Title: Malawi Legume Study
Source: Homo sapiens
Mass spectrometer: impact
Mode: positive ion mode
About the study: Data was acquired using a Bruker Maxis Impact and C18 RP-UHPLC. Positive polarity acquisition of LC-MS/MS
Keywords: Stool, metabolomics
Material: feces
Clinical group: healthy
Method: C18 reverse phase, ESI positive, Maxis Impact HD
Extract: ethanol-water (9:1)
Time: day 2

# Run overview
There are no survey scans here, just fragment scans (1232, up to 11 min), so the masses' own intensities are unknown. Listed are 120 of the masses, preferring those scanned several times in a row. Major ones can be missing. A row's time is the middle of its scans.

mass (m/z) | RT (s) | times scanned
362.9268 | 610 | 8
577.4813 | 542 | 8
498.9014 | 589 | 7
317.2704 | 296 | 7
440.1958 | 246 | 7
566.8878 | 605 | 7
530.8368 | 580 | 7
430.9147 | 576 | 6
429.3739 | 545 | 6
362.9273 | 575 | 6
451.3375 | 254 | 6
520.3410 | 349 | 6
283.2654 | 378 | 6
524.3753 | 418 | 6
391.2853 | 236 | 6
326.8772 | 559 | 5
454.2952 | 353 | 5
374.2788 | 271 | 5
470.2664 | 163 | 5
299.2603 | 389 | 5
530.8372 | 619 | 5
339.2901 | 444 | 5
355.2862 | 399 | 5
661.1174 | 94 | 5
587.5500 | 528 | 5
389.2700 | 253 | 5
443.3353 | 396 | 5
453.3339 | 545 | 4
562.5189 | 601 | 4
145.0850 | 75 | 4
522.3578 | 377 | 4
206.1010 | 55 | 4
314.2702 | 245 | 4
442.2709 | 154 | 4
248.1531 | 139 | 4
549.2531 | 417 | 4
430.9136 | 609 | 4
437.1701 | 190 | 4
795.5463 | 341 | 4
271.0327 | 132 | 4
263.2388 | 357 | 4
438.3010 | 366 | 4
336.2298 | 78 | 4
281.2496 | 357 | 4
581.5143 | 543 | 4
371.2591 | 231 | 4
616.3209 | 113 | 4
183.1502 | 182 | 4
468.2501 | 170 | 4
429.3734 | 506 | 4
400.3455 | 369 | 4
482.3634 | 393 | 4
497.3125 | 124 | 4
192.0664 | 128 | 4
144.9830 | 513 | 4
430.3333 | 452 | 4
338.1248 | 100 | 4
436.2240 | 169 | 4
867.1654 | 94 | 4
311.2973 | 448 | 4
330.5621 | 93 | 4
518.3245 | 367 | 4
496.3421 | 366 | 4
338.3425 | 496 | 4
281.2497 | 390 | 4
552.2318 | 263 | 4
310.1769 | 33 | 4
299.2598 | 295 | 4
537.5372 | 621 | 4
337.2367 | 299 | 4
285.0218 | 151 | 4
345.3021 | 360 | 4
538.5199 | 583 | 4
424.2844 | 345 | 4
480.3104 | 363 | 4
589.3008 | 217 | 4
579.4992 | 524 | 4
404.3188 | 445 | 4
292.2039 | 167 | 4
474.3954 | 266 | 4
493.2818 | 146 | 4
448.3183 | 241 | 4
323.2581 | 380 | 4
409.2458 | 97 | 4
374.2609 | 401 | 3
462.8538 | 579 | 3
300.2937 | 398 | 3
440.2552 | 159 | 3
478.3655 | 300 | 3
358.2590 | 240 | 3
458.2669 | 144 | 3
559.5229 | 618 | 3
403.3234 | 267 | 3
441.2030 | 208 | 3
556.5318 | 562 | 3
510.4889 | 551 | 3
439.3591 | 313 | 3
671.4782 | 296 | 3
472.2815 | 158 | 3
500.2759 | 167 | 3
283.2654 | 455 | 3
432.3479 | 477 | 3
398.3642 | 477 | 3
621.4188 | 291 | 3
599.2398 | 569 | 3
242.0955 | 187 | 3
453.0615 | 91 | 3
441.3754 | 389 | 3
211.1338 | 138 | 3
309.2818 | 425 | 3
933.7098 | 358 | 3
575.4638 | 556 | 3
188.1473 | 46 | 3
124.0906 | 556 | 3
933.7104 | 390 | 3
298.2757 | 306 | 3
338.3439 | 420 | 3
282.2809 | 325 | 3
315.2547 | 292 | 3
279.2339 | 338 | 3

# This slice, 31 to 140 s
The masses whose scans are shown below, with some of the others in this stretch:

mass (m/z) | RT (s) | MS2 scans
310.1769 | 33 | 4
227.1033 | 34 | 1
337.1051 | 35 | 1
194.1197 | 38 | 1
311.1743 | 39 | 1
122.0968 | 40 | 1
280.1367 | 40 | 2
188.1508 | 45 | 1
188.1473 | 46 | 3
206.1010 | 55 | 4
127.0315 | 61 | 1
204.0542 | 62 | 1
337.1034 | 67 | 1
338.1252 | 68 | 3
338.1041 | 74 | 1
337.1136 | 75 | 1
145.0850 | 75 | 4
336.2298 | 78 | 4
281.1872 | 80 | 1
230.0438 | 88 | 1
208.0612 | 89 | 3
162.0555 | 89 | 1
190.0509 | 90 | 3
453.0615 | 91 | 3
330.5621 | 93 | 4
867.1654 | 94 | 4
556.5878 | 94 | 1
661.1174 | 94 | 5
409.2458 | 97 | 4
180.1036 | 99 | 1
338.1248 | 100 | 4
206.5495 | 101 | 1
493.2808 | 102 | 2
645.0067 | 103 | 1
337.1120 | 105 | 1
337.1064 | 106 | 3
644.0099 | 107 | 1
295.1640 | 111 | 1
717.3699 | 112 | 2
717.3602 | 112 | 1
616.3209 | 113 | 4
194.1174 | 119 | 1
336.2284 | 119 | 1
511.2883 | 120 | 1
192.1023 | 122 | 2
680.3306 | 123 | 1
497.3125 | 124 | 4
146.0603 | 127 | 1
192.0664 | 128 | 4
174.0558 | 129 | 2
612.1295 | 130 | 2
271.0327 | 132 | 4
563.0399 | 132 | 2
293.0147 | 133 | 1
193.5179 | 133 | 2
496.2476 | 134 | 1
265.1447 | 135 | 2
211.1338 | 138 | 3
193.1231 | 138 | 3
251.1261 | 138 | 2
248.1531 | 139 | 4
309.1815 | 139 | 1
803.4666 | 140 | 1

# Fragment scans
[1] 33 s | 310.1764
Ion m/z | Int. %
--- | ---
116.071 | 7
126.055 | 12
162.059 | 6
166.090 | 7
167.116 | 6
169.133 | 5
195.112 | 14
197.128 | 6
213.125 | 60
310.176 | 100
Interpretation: Best ion formula, uncertain: C15H24N3O4+. (p = 0.58).
Peaks: 116.071 C5H10NO2+; 126.055 C6H8NO2+; 169.133 C9H17N2O+; 195.112 C10H15N2O2+; 197.128 C10H17N2O2+; 213.125 C10H17N2O3+ loss of C5H7NO; 310.176 C15H24N3O4+ precursor
Structure candidates for C15H23N3O4 [M+H]+, most likely first: Pro-Pro-Pro, O=C(O)C1CCCN1C(=O)C1CCCN1C(=O)C1CCCN1, p=0.39; not listed, p=0.61

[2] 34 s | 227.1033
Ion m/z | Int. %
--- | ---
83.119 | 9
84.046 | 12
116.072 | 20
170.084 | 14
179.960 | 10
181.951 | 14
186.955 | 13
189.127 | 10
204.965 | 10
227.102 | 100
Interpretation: The ion is C10H15N2O4+. A better scan would help confirm this.

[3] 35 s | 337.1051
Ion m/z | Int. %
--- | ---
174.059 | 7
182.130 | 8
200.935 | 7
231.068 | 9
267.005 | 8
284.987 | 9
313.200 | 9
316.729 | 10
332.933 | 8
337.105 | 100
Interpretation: Best ion formula, uncertain: C18H18NaO5+. This ion alone may not settle the call.

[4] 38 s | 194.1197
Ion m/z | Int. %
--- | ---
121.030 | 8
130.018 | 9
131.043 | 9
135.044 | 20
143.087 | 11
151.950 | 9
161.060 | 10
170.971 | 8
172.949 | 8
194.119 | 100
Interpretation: Best ion formula, uncertain: C11H16NO2+. A better scan would help confirm this.

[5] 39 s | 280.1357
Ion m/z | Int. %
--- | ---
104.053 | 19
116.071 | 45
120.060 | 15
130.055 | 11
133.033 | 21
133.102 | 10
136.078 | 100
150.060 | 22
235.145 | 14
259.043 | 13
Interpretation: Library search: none. Tentative formulas, best first: C15H22NO2S+, score 0.09. Small ions: 116.071 C5H10NO2+.

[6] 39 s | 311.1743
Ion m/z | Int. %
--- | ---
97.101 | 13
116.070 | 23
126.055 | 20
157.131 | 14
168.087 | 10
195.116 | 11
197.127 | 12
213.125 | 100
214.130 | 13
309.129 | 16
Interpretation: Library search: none. No confident formula. Small ions: 116.070 C5H10NO2+, 97.101 C7H13+.

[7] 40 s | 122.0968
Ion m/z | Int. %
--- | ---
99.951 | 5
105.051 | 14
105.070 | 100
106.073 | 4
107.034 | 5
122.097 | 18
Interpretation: The ion is C8H12N+. (p = 1.00). Likely class: Benzene and substituted derivatives.
Peaks: 105.070 C8H9+ loss of NH3; 122.097 C8H12N+ precursor

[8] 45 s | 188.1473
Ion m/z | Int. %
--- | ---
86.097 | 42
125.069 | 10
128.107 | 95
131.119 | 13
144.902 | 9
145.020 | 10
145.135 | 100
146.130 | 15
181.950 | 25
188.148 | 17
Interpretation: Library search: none. No confident formula. Small ions: 86.097 C5H12N+.

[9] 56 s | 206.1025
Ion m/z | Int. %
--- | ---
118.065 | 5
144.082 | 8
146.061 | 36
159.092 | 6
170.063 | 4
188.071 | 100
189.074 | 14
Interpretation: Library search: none. No confident formula.

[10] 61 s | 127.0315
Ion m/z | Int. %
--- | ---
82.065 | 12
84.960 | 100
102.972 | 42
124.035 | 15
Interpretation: Likely inorganic or metal-containing ion. A better scan would help confirm this. (p = 0.76)

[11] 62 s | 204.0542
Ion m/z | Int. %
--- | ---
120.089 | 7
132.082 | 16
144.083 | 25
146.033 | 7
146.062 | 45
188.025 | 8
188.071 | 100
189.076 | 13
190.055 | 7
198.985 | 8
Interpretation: Reads as calcium adduct ion (CaC6H14NO4+). (p = 0.66)

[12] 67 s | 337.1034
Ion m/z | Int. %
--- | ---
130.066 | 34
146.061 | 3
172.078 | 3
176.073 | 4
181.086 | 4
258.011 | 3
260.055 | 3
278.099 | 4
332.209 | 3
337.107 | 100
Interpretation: Best ion formula, uncertain: C18H18NaO5+. This ion alone may not settle the call.

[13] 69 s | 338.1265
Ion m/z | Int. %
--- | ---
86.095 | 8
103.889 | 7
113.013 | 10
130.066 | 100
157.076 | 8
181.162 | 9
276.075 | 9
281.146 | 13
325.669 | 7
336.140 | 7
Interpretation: Best ion formula, uncertain: C16H20NO7+. A better scan would help confirm this. (p = 0.74).
Peaks: 86.095 C5H12N+; 130.066 C9H8N+

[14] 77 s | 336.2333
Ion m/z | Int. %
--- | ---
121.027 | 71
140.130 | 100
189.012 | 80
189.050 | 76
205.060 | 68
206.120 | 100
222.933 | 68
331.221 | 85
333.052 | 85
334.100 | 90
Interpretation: Best ion formula, uncertain: C18H30N3O3+. A better scan would help confirm this. Much of the strong signal is not assigned to this ion.

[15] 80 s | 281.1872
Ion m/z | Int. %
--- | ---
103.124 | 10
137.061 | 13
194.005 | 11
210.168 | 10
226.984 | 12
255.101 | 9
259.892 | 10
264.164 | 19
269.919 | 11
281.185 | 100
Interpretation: The ion is C15H25N2O3+. A better scan would help confirm this.

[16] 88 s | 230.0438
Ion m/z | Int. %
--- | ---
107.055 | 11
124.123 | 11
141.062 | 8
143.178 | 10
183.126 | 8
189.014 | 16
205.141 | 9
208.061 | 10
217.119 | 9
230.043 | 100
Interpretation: The ion is C10H9NNaO4+. This ion alone may not settle the call.

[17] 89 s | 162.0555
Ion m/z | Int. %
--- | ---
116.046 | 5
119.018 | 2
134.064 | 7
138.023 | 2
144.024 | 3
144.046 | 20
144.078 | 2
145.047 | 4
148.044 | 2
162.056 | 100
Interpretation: The ion is C9H8NO2+. A better scan would help confirm this.

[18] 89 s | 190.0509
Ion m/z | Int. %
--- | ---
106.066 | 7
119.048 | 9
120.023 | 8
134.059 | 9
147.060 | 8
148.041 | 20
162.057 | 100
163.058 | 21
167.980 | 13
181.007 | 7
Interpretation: C10H8NO3+; most likely C10H7NO3 as [M+H]+. No structure assigned. (p = 0.96).
Peaks: 106.066 C7H8N+ loss of C3O3; 134.059 C8H8NO+ loss of C2O2; 148.041 C8H6NO2+ loss of C2H2O; 162.057 C9H8NO2+ loss of CO
Structure candidates for C10H7NO3 [M+H]+, most likely first: 8-hydroxy-2-quinolinecarboxylic acid, O=C(O)c1ccc2cccc(O)c2n1, p=0.08; Kynurenic acid, O=C(O)c1cc(=O)c2ccccc2[nH]1, p=0.05; not listed, p=0.87

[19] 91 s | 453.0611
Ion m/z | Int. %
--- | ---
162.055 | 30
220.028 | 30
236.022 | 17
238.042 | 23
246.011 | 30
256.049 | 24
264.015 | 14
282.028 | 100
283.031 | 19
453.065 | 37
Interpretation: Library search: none. Tentative formulas, best first: C18H17N2O10S+, score 0.16.

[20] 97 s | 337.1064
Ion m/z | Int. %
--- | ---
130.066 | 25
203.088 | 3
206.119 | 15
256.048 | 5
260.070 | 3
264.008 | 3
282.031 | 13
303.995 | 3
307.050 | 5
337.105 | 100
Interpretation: Best ion formula, uncertain: C18H18NaO5+. This ion alone may not settle the call.

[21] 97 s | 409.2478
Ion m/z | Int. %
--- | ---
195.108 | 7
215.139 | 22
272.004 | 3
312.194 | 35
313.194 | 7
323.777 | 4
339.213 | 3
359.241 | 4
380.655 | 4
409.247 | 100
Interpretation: Best ion formula, uncertain: C20H33N4O5+. A better scan would help confirm this. (p = 0.78).
Peaks: 195.108 C5H15N4O4+; 215.139 C10H19N2O3+; 312.194 C15H26N3O4+ loss of C5H7NO; 313.194 C19H25N2O2+; 409.247 C20H33N4O5+ precursor

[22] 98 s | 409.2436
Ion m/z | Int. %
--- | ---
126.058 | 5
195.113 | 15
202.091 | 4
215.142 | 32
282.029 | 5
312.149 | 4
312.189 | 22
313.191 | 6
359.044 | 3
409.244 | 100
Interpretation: C20H33N4O5+; most likely C20H32N4O5 as [M+H]+. No structure assigned. (p = 0.88). Likely class: Polypeptides. A better scan would help confirm this.
Peaks: 195.113 C10H15N2O2+; 409.244 C20H33N4O5+ precursor
Structure candidates for C20H32N4O5 [M+H]+, most likely first: CC(C)C(NC(=O)C1CCCN1C(=O)C1CCCN1C(=O)C1CCCN1)C(=O)O (in silico), p=0.19; not listed, p=0.81

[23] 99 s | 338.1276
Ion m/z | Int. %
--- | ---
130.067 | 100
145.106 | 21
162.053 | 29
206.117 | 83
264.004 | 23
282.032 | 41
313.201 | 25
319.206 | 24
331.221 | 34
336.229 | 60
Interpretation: Best ion formula, uncertain: C16H20NO7+. A better scan would help confirm this.

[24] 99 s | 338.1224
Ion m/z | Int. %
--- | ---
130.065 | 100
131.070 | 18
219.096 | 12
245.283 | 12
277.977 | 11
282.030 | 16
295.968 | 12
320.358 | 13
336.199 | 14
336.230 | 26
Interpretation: Best ion formula, uncertain: C16H20NO7+. A better scan would help confirm this.

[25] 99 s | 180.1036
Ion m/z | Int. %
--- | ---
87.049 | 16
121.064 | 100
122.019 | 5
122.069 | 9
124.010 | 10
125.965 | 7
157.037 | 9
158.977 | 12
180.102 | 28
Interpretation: Best ion formula, uncertain: C10H14NO2+. (p = 0.70).
Peaks: 121.064 C8H9O+ loss of C2H5NO; 180.102 C10H14NO2+ precursor

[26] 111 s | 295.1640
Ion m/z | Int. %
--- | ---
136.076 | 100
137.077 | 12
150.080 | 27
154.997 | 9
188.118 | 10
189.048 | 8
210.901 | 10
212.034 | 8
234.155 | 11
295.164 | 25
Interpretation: C15H23N2O4+; most likely C15H22N2O4 as [M+H]+. No structure assigned. (p = 0.91). Likely class: Carboxylic acids and derivatives. A better scan would help confirm this.
Peaks: 136.076 C8H10NO+; 295.164 C15H23N2O4+ precursor
Structure candidates for C15H22N2O4 [M+H]+, most likely first: H-Tyr-Ile-OH, CCC(C)C(NC(=O)C(N)Cc1ccc(O)cc1)C(=O)O, p=0.13; H-Tyr-Leu-OH, CC(C)CC(NC(=O)C(N)Cc1ccc(O)cc1)C(=O)O, p=0.06; CCCCC(NC(=O)C(N)Cc1ccc(O)cc1)C(=O)O, p=0.03; not listed, p=0.78

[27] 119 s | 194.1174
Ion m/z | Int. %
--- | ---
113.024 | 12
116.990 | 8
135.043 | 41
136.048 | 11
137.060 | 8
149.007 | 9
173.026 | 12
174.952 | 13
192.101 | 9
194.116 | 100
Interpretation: Best ion formula, uncertain: C11H16NO2+. A better scan would help confirm this.

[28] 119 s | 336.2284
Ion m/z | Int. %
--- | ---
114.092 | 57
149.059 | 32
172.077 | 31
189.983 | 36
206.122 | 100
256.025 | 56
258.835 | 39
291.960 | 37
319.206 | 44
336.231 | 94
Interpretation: Best ion formula, uncertain: C18H30N3O3+. A better scan would help confirm this. Much of the strong signal is not assigned to this ion.

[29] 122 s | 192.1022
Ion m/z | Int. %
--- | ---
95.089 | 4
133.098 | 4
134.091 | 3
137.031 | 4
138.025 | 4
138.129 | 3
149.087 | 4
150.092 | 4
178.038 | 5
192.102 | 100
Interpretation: The ion is C11H14NO2+. A better scan would help confirm this.

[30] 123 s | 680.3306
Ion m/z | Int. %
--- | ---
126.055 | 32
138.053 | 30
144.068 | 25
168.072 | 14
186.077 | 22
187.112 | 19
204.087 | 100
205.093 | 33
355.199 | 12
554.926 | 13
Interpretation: Best ion formula, uncertain: C34H50NO13+. (p = 0.71).
Peaks: 126.055 C6H8NO2+; 186.077 C8H12NO4+; 187.112 C13H15O+; 204.087 C8H14NO5+; 355.199 C15H31O9+

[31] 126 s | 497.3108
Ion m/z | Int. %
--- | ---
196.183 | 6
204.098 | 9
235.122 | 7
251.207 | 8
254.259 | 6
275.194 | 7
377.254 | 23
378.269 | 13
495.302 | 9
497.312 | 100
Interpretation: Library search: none. No confident formula.

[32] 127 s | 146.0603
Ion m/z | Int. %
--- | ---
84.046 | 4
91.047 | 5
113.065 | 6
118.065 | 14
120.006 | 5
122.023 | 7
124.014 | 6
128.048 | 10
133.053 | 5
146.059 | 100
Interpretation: The ion is C9H8NO+. May be an in-source fragment.

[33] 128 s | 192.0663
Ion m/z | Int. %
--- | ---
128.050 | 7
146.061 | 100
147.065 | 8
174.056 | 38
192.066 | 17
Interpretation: [M+H]+ of C10H9NO3, probably (2-oxo-2,3-dihydro-1H-indol-3-yl)acetic acid, O=C(O)CC1C(O)=Nc2ccccc21. (p = 0.78). Likely class: Indoles and derivatives.
Peaks: 128.050 C9H6N+ loss of CH2O2 + H2O; 146.061 C9H8NO+ loss of CH2O2; 174.056 C10H8NO2+ loss of H2O; 192.066 C10H10NO3+ precursor
Structure candidates for C10H9NO3 [M+H]+, most likely first: (2-oxo-2,3-dihydro-1H-indol-3-yl)acetic acid, O=C(O)CC1C(O)=Nc2ccccc21, p=0.78; 4-hydroxy-1,2-dihydroquinoline-2-carboxylic acid, O=C(O)C1C=C(O)c2ccccc2N1, p=0.03; not listed, p=0.19

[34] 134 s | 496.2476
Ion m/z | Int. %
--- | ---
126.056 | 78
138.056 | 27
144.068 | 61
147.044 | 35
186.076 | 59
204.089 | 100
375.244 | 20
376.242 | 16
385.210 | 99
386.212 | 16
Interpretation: Best ion formula, uncertain: C25H35N3NaO6+. This ion alone may not settle the call. (p = 0.56).
Peaks: 126.056 C6H8NO2+; 138.056 C7H8NO2+; 144.068 C6H10NO3+; 147.044 C9H7O2+; 204.089 C8H14NO5+; 375.244 C23H32N2NaO+

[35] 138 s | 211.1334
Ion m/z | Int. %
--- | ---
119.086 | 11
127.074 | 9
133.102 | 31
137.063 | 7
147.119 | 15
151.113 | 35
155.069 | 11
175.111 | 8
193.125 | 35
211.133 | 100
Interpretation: Formula C12H18O3, ion [M+H]+. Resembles Jasmonic acid (CCC=CCC1C(=O)CCC1CC(=O)O) but not peak for peak; possibly an isomer. Compound class: Lipids and lipid-like molecules > Fatty Acyls.
Peaks: 119.086 C9H11+ loss of C3H8O3; 133.102 C10H13+ loss of C2H6O3; 147.119 C11H15+ loss of CH2O2 + H2O; 151.113 C10H15O+ loss of C2H4O2; 155.069 C8H11O3+ loss of C4H8; 175.111 C12H15O+ loss of 2 H2O; 193.125 C12H17O2+ loss of H2O; 211.133 C12H19O3+ precursor

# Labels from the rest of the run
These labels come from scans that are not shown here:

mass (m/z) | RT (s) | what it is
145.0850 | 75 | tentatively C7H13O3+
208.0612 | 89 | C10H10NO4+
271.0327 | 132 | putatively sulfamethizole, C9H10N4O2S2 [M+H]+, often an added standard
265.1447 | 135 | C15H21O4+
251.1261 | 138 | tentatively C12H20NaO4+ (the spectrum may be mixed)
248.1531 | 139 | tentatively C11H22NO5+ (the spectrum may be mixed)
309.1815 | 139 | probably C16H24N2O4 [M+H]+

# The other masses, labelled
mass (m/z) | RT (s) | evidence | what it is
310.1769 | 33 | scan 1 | tentatively C15H24N3O4+
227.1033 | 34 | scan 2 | probably C10H15N2O4+
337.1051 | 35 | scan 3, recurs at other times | tentatively C18H18NaO5+ (perhaps background, or a peak's tail)
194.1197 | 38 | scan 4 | tentatively C11H16NO2+
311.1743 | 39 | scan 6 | no label
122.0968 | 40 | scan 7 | C8H12N+
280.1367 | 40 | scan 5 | no label
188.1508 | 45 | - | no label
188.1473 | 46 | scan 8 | no label
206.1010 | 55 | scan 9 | no label
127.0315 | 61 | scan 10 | probably an inorganic or metal-containing ion
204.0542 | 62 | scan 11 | probably a calcium adduct ion
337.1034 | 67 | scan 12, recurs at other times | tentatively C18H18NaO5+ (perhaps background, or a peak's tail)
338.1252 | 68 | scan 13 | tentatively C16H20NO7+
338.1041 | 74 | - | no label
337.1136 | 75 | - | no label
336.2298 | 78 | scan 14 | tentatively C18H30N3O3+ (the spectrum may be mixed)
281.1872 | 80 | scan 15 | probably C15H25N2O3+
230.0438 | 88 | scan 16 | probably C10H9NNaO4+
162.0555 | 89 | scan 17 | probably C9H8NO2+
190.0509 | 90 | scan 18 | probably C10H7NO3 [M+H]+
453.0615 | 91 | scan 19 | no label
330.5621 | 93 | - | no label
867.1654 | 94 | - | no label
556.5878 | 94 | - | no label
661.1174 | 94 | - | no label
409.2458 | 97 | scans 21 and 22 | probably C20H32N4O5 [M+H]+
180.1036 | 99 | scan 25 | tentatively C10H14NO2+
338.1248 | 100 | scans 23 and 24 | tentatively C16H20NO7+
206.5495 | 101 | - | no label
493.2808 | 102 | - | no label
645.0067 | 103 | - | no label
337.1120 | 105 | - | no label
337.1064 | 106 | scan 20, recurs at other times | tentatively C18H18NaO5+ (perhaps background, or a peak's tail)
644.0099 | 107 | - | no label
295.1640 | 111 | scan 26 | probably C15H22N2O4 [M+H]+
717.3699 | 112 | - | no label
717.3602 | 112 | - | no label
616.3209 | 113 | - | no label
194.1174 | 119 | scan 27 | tentatively C11H16NO2+
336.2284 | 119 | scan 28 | tentatively C18H30N3O3+ (the spectrum may be mixed)
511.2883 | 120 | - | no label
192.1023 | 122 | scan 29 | probably C11H14NO2+
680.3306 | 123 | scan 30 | tentatively C34H50NO13+
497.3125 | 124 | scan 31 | no label
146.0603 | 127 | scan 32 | probably C9H8NO+
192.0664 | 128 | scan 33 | likely (2-oxo-2,3-dihydro-1H-indol-3-yl)acetic acid, C10H9NO3 [M+H]+
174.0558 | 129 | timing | probably [M+H-H2O]+ of the molecule that gives 192.0664 (likely (2-oxo-2,3-dihydro-1H-indol-3-yl)acetic acid)
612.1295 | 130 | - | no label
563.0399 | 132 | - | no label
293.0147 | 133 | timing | probably [M+Na]+ of the molecule that gives 271.0327 (putatively sulfamethizole), often an added standard
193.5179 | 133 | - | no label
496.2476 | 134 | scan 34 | tentatively C25H35N3NaO6+
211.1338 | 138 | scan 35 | tentatively Jasmonic acid or an isomer, C12H18O3 [M+H]+
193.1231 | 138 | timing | probably [M+H-H2O]+ of the molecule that gives 211.1338 (tentatively Jasmonic acid or an isomer)
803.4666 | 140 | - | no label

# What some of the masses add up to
- At 128 s, 2 masses probably come from one molecule, likely (2-oxo-2,3-dihydro-1H-indol-3-yl)acetic acid (C10H9NO3): 192.0664 [M+H]+ and 174.0558 [M+H-H2O]+.
- At 132 s, 2 masses probably come from one molecule, putatively sulfamethizole (C9H10N4O2S2), often an added standard: 271.0327 [M+H]+ and 293.0147 [M+Na]+.
- At 138 s, 2 masses probably come from one molecule, tentatively Jasmonic acid or an isomer (C12H18O3): 211.1338 [M+H]+ and 193.1231 [M+H-H2O]+.